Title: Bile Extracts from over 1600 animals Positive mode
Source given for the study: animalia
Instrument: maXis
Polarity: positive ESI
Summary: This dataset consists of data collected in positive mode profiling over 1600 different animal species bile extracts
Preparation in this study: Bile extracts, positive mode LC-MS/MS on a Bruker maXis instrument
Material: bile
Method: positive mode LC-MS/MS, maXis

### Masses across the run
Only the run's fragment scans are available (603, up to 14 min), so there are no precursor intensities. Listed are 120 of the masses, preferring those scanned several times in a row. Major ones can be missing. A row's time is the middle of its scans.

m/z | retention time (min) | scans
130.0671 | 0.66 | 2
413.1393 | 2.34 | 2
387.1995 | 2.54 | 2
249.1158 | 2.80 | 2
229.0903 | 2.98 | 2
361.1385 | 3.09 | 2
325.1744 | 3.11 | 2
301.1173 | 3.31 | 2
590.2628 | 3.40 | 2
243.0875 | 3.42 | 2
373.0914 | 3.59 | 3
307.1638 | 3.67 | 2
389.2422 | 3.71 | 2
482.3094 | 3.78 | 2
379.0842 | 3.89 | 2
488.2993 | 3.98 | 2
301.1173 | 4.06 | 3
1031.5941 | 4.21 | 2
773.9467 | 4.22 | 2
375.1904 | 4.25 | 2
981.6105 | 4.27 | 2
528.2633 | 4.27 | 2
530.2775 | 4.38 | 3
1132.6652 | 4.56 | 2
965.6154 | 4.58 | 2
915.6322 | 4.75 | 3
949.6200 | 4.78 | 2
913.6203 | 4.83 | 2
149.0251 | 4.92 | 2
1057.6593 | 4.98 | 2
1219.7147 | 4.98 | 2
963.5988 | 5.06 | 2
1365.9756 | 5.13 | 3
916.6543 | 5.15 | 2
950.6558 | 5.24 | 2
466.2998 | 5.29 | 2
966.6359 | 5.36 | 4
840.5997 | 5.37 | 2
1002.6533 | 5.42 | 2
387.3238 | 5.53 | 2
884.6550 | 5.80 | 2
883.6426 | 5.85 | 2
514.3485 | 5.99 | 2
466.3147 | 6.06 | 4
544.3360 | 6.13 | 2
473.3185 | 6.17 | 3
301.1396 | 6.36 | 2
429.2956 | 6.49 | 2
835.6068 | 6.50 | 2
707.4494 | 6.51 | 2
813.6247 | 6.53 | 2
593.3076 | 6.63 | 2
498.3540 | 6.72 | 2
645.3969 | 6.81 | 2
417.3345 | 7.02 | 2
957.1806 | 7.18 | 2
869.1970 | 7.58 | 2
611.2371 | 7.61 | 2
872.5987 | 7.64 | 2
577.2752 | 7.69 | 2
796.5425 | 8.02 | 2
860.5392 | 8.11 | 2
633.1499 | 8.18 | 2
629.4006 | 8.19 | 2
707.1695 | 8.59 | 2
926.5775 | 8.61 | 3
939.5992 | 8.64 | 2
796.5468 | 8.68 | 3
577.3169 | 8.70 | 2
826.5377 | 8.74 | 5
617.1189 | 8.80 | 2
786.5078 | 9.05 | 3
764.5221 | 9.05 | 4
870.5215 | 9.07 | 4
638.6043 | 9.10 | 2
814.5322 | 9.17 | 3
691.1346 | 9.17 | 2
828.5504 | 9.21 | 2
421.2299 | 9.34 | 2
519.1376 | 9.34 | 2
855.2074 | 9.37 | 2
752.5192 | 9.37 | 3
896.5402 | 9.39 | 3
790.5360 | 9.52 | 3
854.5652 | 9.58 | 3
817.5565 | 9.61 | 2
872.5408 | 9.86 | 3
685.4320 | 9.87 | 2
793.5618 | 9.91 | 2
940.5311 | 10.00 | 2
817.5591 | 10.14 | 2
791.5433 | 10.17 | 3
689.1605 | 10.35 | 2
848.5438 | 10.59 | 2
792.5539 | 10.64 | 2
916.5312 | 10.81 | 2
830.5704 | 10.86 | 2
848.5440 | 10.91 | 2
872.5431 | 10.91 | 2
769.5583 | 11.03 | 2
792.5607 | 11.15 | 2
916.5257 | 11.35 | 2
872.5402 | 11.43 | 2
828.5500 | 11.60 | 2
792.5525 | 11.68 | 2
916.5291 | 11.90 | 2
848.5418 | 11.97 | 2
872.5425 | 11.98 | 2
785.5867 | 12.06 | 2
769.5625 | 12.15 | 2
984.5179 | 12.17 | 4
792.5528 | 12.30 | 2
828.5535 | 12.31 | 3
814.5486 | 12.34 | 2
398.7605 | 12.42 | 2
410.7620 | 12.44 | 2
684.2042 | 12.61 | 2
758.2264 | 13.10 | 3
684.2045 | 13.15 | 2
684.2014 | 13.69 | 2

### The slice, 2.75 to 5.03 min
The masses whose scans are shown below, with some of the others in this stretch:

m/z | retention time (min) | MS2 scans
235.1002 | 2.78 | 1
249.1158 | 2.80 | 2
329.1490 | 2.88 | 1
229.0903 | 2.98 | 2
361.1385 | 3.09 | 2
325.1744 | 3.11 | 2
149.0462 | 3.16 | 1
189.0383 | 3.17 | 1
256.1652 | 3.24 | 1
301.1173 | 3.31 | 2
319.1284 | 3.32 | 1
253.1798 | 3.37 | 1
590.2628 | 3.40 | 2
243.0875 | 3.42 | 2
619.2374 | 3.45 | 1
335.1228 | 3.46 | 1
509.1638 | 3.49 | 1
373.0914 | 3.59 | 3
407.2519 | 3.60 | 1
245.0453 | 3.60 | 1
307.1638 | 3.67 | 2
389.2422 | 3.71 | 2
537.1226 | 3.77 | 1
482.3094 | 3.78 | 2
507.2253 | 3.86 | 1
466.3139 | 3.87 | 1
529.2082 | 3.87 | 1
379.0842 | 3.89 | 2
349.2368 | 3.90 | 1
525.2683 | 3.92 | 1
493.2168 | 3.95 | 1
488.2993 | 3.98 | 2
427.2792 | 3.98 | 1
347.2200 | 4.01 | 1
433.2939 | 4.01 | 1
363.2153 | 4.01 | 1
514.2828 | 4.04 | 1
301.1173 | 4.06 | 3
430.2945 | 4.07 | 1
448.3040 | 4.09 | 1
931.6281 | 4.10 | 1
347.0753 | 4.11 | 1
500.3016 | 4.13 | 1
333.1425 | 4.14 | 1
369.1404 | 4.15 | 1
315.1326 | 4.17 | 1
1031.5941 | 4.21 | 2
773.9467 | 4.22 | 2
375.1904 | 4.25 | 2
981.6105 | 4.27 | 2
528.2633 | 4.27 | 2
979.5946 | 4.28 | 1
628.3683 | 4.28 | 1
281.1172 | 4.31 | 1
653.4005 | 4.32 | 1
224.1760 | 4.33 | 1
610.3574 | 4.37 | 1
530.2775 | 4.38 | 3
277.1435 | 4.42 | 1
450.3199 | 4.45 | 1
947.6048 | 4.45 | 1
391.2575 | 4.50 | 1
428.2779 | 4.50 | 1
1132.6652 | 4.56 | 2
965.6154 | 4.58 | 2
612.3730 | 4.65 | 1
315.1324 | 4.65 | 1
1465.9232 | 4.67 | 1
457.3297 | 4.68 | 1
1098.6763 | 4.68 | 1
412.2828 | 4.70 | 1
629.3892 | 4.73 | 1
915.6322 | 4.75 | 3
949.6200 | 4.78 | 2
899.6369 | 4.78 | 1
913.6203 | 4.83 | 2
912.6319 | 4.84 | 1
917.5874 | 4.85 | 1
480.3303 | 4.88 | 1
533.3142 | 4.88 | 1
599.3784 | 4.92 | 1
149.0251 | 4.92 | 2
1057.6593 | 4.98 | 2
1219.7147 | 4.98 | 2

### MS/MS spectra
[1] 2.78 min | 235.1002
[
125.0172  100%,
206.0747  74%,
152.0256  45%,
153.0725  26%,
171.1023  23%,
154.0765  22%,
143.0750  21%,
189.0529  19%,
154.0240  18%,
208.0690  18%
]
Candidate ion formulas, none certain: C13H16ClN2+, score 0.41. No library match.

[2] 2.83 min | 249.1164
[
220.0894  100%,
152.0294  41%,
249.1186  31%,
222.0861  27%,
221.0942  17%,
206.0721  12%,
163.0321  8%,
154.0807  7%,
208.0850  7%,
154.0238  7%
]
Candidate ion formulas, none certain: C12H17N4S+, score 0.23. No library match.

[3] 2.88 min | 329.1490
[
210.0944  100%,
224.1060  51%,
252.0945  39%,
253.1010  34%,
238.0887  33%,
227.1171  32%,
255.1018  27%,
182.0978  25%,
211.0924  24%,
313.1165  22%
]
Best ion formula, uncertain: C18H21N2O4+.
Assigned peaks:
- 182.0978 C13H12N+
- 210.0944 C14H12NO+
- 224.1060 C15H14NO+
- 227.1171 C14H15N2O+
- 238.0887 C15H12NO2+
- 255.1018 C16H15O3+
- 313.1165 C17H17N2O4+
Chance of each structure for C18H20N2O4 [M+H]+:
- N1-(2-{2-[2-(acetylamino)phenoxy]ethoxy}phenyl)acetamide, CC(=O)Nc1ccccc1OCCOc1ccccc1NC(C)=O, p=10%
- something else, p=90%

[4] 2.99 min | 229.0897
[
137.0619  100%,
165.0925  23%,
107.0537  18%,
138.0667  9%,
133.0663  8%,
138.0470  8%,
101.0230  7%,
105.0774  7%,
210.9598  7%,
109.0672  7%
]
Candidate ion formulas, none certain: C11H17O3S+, score 0.20. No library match.

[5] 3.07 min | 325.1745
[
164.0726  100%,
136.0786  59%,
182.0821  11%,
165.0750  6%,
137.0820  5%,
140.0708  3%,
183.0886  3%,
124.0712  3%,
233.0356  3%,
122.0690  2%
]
Best ion formula, uncertain: C16H25N2O5+. The call may need more than this one scan.
Assigned peaks:
- 164.0726 C9H10NO2+
- 182.0821 C9H12NO3+

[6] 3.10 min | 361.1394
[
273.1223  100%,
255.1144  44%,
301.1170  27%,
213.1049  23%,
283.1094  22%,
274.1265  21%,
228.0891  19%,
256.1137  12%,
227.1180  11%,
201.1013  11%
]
Best ion formula, uncertain: C18H21N2O6+.
Assigned peaks:
- 201.1013 C12H13N2O+
- 213.1049 C13H13N2O+
- 227.1180 C14H15N2O+
- 228.0891 C10H14NO5+
- 255.1144 C15H15N2O2+
- 273.1223 C15H17N2O3+
- 283.1094 C16H15N2O3+
- 301.1170 C16H17N2O4+

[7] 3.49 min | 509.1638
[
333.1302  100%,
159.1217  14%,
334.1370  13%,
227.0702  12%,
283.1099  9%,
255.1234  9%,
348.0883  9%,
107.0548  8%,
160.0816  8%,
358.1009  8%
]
Best ion formula, uncertain: C22H30NaO12+. The call may need more than this one scan.
Assigned peaks:
- 333.1302 C16H22NaO6+

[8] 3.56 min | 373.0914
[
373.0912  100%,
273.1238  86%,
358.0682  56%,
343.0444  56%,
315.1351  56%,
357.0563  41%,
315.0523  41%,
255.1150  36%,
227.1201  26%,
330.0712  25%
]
Best ion formula, uncertain: C19H17O8+.

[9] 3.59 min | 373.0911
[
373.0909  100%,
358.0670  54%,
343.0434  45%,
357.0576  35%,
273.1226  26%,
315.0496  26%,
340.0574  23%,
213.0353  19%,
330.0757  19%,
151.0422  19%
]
Likely formula C19H16O8 ([M+H]+, ion C19H17O8+).
Assigned peaks:
- 315.0496 C16H11O7+
- 343.0434 C17H11O8+
- 373.0909 C19H17O8+ precursor

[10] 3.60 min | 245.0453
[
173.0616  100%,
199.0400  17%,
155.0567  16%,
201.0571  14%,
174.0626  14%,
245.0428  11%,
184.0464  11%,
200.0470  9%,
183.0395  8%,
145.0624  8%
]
Tentatively Urolithin C, O=c1oc2cc(O)ccc2c2cc(O)c(O)cc12 or a related isomer (C13H8O5, [M+H]+). This scan alone may not settle the call.
Assigned peaks:
- 173.0616 C11H9O2+
- 199.0400 C12H7O3+
- 201.0571 C12H9O3+
- 245.0428 C13H9O5+ precursor
Chance of each structure for C13H8O5 [M+H]+:
- Urolithin C, O=c1oc2cc(O)ccc2c2cc(O)c(O)cc12, p=28%
- 4,9,10-trihydroxybenzo[c]chromen-6-one, O=c1oc2c(O)cccc2c2c(O)c(O)ccc12, p=3%
- something else, p=69%

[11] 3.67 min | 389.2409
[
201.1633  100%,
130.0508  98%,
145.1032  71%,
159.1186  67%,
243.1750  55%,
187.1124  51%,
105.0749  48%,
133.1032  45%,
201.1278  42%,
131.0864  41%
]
By mass alone: 131.0864 C10H11+. Candidate ion formulas, none certain: C22H33N2O4+, score 0.14. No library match. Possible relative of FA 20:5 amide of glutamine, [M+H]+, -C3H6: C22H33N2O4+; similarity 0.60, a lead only.

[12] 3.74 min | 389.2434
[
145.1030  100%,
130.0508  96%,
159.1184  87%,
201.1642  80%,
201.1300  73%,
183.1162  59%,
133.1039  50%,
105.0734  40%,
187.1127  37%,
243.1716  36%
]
No formula scored well. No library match. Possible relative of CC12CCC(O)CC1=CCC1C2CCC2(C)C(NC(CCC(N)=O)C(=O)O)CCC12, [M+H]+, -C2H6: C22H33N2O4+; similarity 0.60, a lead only.

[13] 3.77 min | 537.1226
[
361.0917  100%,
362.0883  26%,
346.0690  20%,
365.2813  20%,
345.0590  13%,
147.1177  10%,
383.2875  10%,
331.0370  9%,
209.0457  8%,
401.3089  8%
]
Likely formula C24H24O14 ([M+H]+, ion C24H25O14+).
Assigned peaks:
- 147.1177 C11H15+
- 209.0457 C10H9O5+
- 345.0590 C17H13O8+
- 361.0917 C18H17O8+
Chance of each structure for C24H24O14 [M+H]+:
- Jaceidin 4'-glucuronide, COc1cc(-c2oc3cc(O)c(OC)c(O)c3c(=O)c2OC)ccc1OC1OC(C(=O)O)C(O)C(O)C1O, p=10%
- 3,5,6-Trihydroxy-3',4',7-trimethoxyflavone 3-glucuronide, COc1ccc(-c2oc3cc(OC)c(O)c(O)c3c(=O)c2OC2OC(C(=O)O)C(O)C(O)C2O)cc1OC, p=3%
- something else, p=87%

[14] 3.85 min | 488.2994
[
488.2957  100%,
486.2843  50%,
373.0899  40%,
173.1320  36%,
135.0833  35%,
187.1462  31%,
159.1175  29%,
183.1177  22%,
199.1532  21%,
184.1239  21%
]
Likely formula C26H43NO6 ([M+Na]+, ion C26H43NNaO6+). Another ion of the same compound would help confirm this.
Assigned peaks:
- 159.1175 C12H15+
- 183.1177 C14H15+
- 488.2957 C26H43NNaO6+ precursor

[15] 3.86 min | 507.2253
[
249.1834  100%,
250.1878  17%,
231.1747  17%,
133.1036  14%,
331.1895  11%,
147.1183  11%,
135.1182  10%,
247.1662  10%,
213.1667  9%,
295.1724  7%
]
By mass alone: 135.1182 C10H15+. No formula scored well. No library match.

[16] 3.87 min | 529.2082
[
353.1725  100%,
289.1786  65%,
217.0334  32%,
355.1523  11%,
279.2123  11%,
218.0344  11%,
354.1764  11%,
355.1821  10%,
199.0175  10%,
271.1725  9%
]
Candidate ion formulas, none certain: C32H30N2NaO4+, score 0.56. If right, neutral C32H30N2O4, [M+Na]+. Under C32H30N2NaO4+: peaks explained: 355.1523 C28H19+, 271.1725 C18H23O2+. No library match.

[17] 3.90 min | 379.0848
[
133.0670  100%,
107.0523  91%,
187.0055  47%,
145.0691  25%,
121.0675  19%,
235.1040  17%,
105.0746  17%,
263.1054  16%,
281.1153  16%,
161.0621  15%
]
Likely formula C18H18O7S ([M+H]+, ion C18H19O7S+).
Assigned peaks:
- 107.0523 C4H11OS+
- 145.0691 C7H13OS+
- 161.0621 C7H13O2S+
- 187.0055 C7H7O4S+
- 281.1153 C18H17O3+
Chance of each structure for C18H18O7S [M+H]+:
- Enterolactone 3'-sulfate, O=C1OCC(Cc2cccc(O)c2)C1Cc1cccc(OS(=O)(=O)O)c1, p=8%
- Enterolactone 3''-sulfate, O=C1OCC(Cc2cccc(OS(=O)(=O)O)c2)C1Cc1cccc(O)c1, p=5%
- something else, p=87%

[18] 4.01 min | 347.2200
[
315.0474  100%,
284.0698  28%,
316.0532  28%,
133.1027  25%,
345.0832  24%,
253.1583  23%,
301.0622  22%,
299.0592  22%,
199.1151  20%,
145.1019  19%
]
Composition C21H31O4+; not identified further. This scan alone may not settle the call. Some main peaks are unassigned, so the spectrum may be mixed.

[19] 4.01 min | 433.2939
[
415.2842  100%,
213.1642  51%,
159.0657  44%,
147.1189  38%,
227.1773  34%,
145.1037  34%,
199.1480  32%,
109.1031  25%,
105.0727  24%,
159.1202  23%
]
Best ion formula, uncertain: C26H41O5+.
Assigned peaks:
- 109.1031 C8H13+
- 147.1189 C11H15+
- 159.0657 C7H11O4+
- 199.1480 C15H19+
- 213.1642 C16H21+
- 415.2842 C26H39O4+

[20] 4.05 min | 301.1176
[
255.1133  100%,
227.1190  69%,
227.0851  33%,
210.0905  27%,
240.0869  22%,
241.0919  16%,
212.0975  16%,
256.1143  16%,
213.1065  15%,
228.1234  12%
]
Likely formula C16H16N2O4 ([M+H]+, ion C16H17N2O4+).
Assigned peaks:
- 210.0905 C14H12NO+
- 227.1190 C14H15N2O+
- 255.1133 C15H15N2O2+

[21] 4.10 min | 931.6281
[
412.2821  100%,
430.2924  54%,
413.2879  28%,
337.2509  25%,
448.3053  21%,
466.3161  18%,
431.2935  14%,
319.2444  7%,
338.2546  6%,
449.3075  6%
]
Composition C52H87N2O12+; not identified further.
Assigned peaks:
- 319.2444 C24H31+

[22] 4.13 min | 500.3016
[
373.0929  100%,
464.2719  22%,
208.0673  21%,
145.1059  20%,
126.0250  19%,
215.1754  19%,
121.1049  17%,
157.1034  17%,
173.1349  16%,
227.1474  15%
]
Composition C26H46NO6S+; not identified further.

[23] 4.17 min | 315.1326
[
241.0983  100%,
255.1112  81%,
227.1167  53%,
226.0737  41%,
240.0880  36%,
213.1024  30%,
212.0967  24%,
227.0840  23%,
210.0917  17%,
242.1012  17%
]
Likely formula C17H18N2O4 ([M+H]+, ion C17H19N2O4+).
Assigned peaks:
- 210.0917 C14H12NO+
- 213.1024 C13H13N2O+
- 227.0840 C13H11N2O2+
- 241.0983 C14H13N2O2+
- 255.1112 C15H15N2O2+

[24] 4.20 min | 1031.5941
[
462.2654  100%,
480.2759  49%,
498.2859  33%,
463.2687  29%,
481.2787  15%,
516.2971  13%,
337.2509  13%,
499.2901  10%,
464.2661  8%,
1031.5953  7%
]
Composition C52H91N2O14S2+; not identified further. Likely class: Steroids and steroid derivatives.

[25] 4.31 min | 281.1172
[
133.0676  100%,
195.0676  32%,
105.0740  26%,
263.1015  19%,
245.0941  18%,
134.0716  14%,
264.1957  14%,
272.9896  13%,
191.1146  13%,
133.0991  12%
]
Best ion formula, uncertain: C18H17O3+. Some main peaks are unassigned, so the spectrum may be mixed.

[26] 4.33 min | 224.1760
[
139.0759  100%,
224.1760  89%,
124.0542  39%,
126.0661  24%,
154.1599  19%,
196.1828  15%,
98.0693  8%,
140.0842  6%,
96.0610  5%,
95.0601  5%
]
Losses from the precursor: CO to 196.1828. By mass alone: 154.1599 C10H20N+. No formula scored well. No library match.

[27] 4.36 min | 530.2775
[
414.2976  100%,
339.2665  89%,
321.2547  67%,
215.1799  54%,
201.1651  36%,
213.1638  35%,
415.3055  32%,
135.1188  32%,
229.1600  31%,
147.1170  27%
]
Tentatively glycodeoxycholic acid 3-sulfate, CC(CCC(=O)NCC(=O)O)C1CCC2C3CCC4CC(OS(=O)(=O)O)CCC4(C)C3CC(O)C12C (C26H43NO8S, [M+H]+). Likely class: Steroids and steroid derivatives.
Assigned peaks:
- 135.1188 C10H15+
- 147.1170 C11H15+
- 201.1651 C15H21+
- 213.1638 C16H21+
- 215.1799 C16H23+
- 229.1600 C16H21O+
- 339.2665 C24H35O+
- 415.3055 C23H43O6+
Chance of each structure for C26H43NO8S [M+H]+:
- glycodeoxycholic acid 3-sulfate, CC(CCC(=O)NCC(=O)O)C1CCC2C3CCC4CC(OS(=O)(=O)O)CCC4(C)C3CC(O)C12C, p=54%
- CC(CCC(=O)NCC(=O)O)C1CCC2C3C(O)CC4CC(OS(=O)(=O)O)CCC4(C)C3CCC12C, p=9%
- glycochenodeoxycholic acid 7-sulfate, CC(CCC(=O)NCC(=O)O)C1CCC2C3C(OS(=O)(=O)O)CC4CC(O)CCC4(C)C3CCC12C, p=5%
- something else, p=32%

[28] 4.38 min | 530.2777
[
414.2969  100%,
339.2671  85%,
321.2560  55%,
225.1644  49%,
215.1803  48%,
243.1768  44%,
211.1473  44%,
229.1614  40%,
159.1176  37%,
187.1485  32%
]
Tentatively glycodeoxycholic acid 3-sulfate, CC(CCC(=O)NCC(=O)O)C1CCC2C3CCC4CC(OS(=O)(=O)O)CCC4(C)C3CC(O)C12C (C26H43NO8S, [M+H]+).
Assigned peaks:
- 159.1176 C12H15+
- 187.1485 C14H19+
- 211.1473 C16H19+
- 215.1803 C16H23+
- 225.1644 C17H21+
- 321.2560 C24H33+
- 339.2671 C24H35O+
Chance of each structure for C26H43NO8S [M+H]+:
- glycodeoxycholic acid 3-sulfate, CC(CCC(=O)NCC(=O)O)C1CCC2C3CCC4CC(OS(=O)(=O)O)CCC4(C)C3CC(O)C12C, p=54%
- CC(CCC(=O)NCC(=O)O)C1CCC2C3C(O)CC4CC(OS(=O)(=O)O)CCC4(C)C3CCC12C, p=9%
- glycochenodeoxycholic acid 7-sulfate, CC(CCC(=O)NCC(=O)O)C1CCC2C3C(OS(=O)(=O)O)CC4CC(O)CCC4(C)C3CCC12C, p=5%
- something else, p=32%

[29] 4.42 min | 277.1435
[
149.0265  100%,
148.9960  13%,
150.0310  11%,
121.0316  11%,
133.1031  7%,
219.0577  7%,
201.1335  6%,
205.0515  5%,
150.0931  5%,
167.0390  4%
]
Likely formula C16H20O4 ([M+H]+, ion C16H21O4+). Some main peaks are unassigned, so the spectrum may be mixed.

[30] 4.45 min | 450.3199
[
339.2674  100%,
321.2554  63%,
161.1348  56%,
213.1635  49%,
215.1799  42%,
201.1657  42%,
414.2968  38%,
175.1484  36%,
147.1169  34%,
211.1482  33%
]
[M+H]+ of C26H43NO5: glycodeoxycholic acid, CC(CCC(=O)NCC(=O)O)C1CCC2C3CCC4CC(O)CCC4(C)C3CC(O)C12C, or an isomer much like it. Likely class: Steroids and steroid derivatives.
Assigned peaks:
- 147.1169 C11H15+
- 175.1484 C13H19+
- 201.1657 C15H21+
- 211.1482 C16H19+
- 213.1635 C16H21+
- 215.1799 C16H23+
- 321.2554 C24H33+
- 339.2674 C24H35O+
Chance of each structure for C26H43NO5 [M+H]+:
- glycodeoxycholic acid, CC(CCC(=O)NCC(=O)O)C1CCC2C3CCC4CC(O)CCC4(C)C3CC(O)C12C, p=44%
- something else, p=56%

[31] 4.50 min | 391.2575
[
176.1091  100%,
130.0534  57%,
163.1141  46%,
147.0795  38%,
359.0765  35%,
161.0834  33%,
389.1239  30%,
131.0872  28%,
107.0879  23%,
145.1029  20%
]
Likely formula C22H34N2O4 ([M+H]+, ion C22H35N2O4+). This scan alone may not settle the call.
Assigned peaks:
- 131.0872 C10H11+
- 145.1029 C11H13+
- 147.0795 C10H11O+
- 176.1091 C11H14NO+

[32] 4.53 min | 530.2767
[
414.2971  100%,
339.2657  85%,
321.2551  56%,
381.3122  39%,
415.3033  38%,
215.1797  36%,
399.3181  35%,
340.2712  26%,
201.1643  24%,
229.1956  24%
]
Tentatively glycodeoxycholic acid 3-sulfate, CC(CCC(=O)NCC(=O)O)C1CCC2C3CCC4CC(OS(=O)(=O)O)CCC4(C)C3CC(O)C12C (C26H43NO8S, [M+H]+).
Assigned peaks:
- 201.1643 C15H21+
- 215.1797 C16H23+
- 229.1956 C17H25+
- 339.2657 C24H35O+
Chance of each structure for C26H43NO8S [M+H]+:
- glycodeoxycholic acid 3-sulfate, CC(CCC(=O)NCC(=O)O)C1CCC2C3CCC4CC(OS(=O)(=O)O)CCC4(C)C3CC(O)C12C, p=55%
- CC(CCC(=O)NCC(=O)O)C1CCC2C3C(O)CC4CC(OS(=O)(=O)O)CCC4(C)C3CCC12C, p=9%
- glycochenodeoxycholic acid 7-sulfate, CC(CCC(=O)NCC(=O)O)C1CCC2C3C(OS(=O)(=O)O)CC4CC(O)CCC4(C)C3CCC12C, p=5%
- something else, p=31%

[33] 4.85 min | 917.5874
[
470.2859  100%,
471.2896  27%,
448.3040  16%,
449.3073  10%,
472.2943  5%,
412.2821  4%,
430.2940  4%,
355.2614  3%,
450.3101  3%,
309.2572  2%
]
Best ion formula, uncertain: C52H82N2NaO10+.

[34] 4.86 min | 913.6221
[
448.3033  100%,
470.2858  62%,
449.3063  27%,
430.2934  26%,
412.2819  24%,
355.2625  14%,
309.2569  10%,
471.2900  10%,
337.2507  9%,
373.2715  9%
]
Best ion formula, uncertain: C52H85N2O11+. This scan alone may not settle the call.
Assigned peaks:
- 470.2858 C35H36N+
Chance of each structure for C52H84N2O11 [M+H]+:
- CC(CCC(=O)NCC(=O)OC1CCC2(C)C(C1)CC(O)C1C2CC(O)C2(C)C(C(C)CCC(=O)NCC(=O)O)CCC12)C1CCC2C3C(O)CC4CC(O)CCC4(C)C3CC(O)C12C, p=32%
- something else, p=68%

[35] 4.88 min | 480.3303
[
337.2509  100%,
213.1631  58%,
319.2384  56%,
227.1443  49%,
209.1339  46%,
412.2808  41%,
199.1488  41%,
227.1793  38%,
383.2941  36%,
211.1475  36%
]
Formula C27H45NO6, ion [M+H]+. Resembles Ala-CA (CC(NC(=O)CCC(C)C1CCC2C3C(O)CC4CC(O)CCC4(C)C3CC(O)C12C)C(=O)O) but not peak for peak; possibly an isomer.
Assigned peaks:
- 199.1488 C15H19+
- 209.1339 C16H17+
- 211.1475 C16H19+
- 213.1631 C16H21+
- 227.1443 C16H19O+
- 227.1793 C17H23+
- 337.2509 C24H33O+

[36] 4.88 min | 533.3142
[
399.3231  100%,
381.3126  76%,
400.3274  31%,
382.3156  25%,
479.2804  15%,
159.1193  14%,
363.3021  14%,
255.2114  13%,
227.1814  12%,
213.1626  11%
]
Composition C27H49O8S+; not identified further. Some main peaks are unassigned, so the spectrum may be mixed.

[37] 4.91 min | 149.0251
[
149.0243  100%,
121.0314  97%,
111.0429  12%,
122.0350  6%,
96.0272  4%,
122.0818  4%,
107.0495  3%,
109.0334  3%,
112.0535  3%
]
Losses from the precursor: CO to 121.0314. Candidate ion formulas, none certain: C5H9O3S+, score 0.35. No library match.

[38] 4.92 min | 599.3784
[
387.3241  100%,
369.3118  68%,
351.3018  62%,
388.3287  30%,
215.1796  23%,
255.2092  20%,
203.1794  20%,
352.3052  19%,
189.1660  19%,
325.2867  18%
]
Likely formula C32H54O10 ([M+H]+, ion C32H55O10+).
Assigned peaks:
- 189.1660 C14H21+
- 203.1794 C15H23+
- 215.1796 C16H23+
- 255.2092 C19H27+
- 325.2867 C24H37+
- 387.3241 C26H43O2+

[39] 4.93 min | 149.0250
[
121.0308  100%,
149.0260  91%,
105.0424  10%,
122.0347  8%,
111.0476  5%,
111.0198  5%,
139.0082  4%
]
Losses from the precursor: CO to 121.0308. Candidate ion formulas, none certain: C5H9O3S+, score 0.20. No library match.

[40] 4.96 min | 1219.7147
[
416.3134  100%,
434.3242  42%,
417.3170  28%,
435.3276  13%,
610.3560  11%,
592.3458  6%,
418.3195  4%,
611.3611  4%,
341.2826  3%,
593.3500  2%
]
Likely formula C32H51NO10 ([2M+H]+, ion C64H103N2O20+). Another ion of the same compound would help confirm this.

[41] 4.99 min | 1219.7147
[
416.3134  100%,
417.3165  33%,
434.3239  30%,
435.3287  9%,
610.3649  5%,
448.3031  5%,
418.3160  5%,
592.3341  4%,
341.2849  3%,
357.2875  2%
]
Best ion formula, uncertain: C64H108NaO20+. Another ion of the same compound would help confirm this.

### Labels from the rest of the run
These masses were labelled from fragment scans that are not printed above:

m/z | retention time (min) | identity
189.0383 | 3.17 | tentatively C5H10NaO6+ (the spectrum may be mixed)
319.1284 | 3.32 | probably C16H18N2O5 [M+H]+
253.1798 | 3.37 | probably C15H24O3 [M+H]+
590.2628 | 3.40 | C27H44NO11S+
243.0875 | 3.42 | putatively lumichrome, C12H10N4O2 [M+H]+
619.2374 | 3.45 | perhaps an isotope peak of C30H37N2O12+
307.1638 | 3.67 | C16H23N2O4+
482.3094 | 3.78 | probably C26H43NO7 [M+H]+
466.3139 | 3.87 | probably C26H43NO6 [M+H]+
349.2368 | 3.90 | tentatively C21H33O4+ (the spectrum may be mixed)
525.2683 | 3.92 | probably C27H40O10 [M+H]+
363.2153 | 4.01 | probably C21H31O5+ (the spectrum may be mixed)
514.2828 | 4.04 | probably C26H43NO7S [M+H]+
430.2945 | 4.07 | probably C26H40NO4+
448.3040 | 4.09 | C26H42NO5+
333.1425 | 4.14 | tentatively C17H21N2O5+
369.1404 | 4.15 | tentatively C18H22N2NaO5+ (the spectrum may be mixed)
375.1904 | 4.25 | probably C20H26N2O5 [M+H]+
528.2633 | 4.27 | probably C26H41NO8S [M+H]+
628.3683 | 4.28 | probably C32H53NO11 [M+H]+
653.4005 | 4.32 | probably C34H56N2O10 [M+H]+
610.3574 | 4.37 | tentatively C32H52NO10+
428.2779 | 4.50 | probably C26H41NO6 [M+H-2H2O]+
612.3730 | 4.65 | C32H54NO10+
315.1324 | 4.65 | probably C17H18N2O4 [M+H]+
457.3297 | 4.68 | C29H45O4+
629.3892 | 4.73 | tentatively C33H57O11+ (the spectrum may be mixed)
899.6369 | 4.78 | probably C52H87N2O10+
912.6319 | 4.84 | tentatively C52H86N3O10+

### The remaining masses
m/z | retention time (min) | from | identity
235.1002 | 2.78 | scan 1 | unassigned
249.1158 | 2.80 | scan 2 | unassigned
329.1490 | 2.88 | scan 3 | tentatively C18H21N2O4+
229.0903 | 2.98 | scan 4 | unassigned
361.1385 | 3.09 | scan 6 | tentatively C18H21N2O6+
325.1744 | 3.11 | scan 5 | tentatively C16H25N2O5+
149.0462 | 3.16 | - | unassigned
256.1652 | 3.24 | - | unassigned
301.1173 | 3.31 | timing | probably [M+H-H2O]+ of the molecule that gives 319.1284 (C16H18N2O5)
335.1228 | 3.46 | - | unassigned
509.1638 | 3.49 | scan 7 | tentatively C22H30NaO12+
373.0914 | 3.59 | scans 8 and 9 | probably C19H16O8 [M+H]+
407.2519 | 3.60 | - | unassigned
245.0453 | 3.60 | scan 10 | tentatively Urolithin C or an isomer, C13H8O5 [M+H]+
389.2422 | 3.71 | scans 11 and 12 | unassigned
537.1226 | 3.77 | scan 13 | probably C24H24O14 [M+H]+
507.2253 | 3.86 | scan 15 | unassigned
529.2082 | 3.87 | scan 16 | unassigned
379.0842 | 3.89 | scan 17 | probably C18H18O7S [M+H]+
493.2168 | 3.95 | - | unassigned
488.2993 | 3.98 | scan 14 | probably C26H43NO6 [M+Na]+
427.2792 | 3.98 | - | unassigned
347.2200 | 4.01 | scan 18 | probably C21H31O4+ (the spectrum may be mixed)
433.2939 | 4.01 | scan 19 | tentatively C26H41O5+
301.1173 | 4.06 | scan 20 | probably C16H16N2O4 [M+H]+
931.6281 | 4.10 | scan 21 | C52H87N2O12+
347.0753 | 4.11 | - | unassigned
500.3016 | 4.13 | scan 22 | probably C26H46NO6S+
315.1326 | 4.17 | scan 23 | probably C17H18N2O4 [M+H]+
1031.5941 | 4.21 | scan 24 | C52H91N2O14S2+
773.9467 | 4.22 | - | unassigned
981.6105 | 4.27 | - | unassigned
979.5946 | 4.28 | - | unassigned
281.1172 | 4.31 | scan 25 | tentatively C18H17O3+ (the spectrum may be mixed)
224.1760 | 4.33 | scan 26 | unassigned
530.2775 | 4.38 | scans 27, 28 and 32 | tentatively glycodeoxycholic acid 3-sulfate, C26H43NO8S [M+H]+
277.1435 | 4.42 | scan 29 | probably C16H20O4 [M+H]+ (the spectrum may be mixed)
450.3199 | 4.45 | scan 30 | glycodeoxycholic acid or an isomer, C26H43NO5 [M+H]+
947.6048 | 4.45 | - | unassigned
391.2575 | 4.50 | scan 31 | probably C22H34N2O4 [M+H]+
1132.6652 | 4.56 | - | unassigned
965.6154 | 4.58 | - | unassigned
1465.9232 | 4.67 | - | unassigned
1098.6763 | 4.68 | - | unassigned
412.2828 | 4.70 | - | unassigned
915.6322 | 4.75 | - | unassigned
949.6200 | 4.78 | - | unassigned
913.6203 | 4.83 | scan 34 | tentatively C52H85N2O11+
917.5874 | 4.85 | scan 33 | tentatively C52H82N2NaO10+
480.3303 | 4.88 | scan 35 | tentatively Ala-CA or an isomer, C27H45NO6 [M+H]+
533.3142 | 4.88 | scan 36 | probably C27H49O8S+ (the spectrum may be mixed)
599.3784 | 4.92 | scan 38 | probably C32H54O10 [M+H]+
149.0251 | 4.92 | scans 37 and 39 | unassigned
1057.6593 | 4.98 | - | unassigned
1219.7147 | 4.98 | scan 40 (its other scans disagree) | probably C32H51NO10 [2M+H]+

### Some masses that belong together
- At 3.32 min, 2 masses probably come from one molecule, C16H18N2O5: 319.1284 [M+H]+ and 301.1173 [M+H-H2O]+.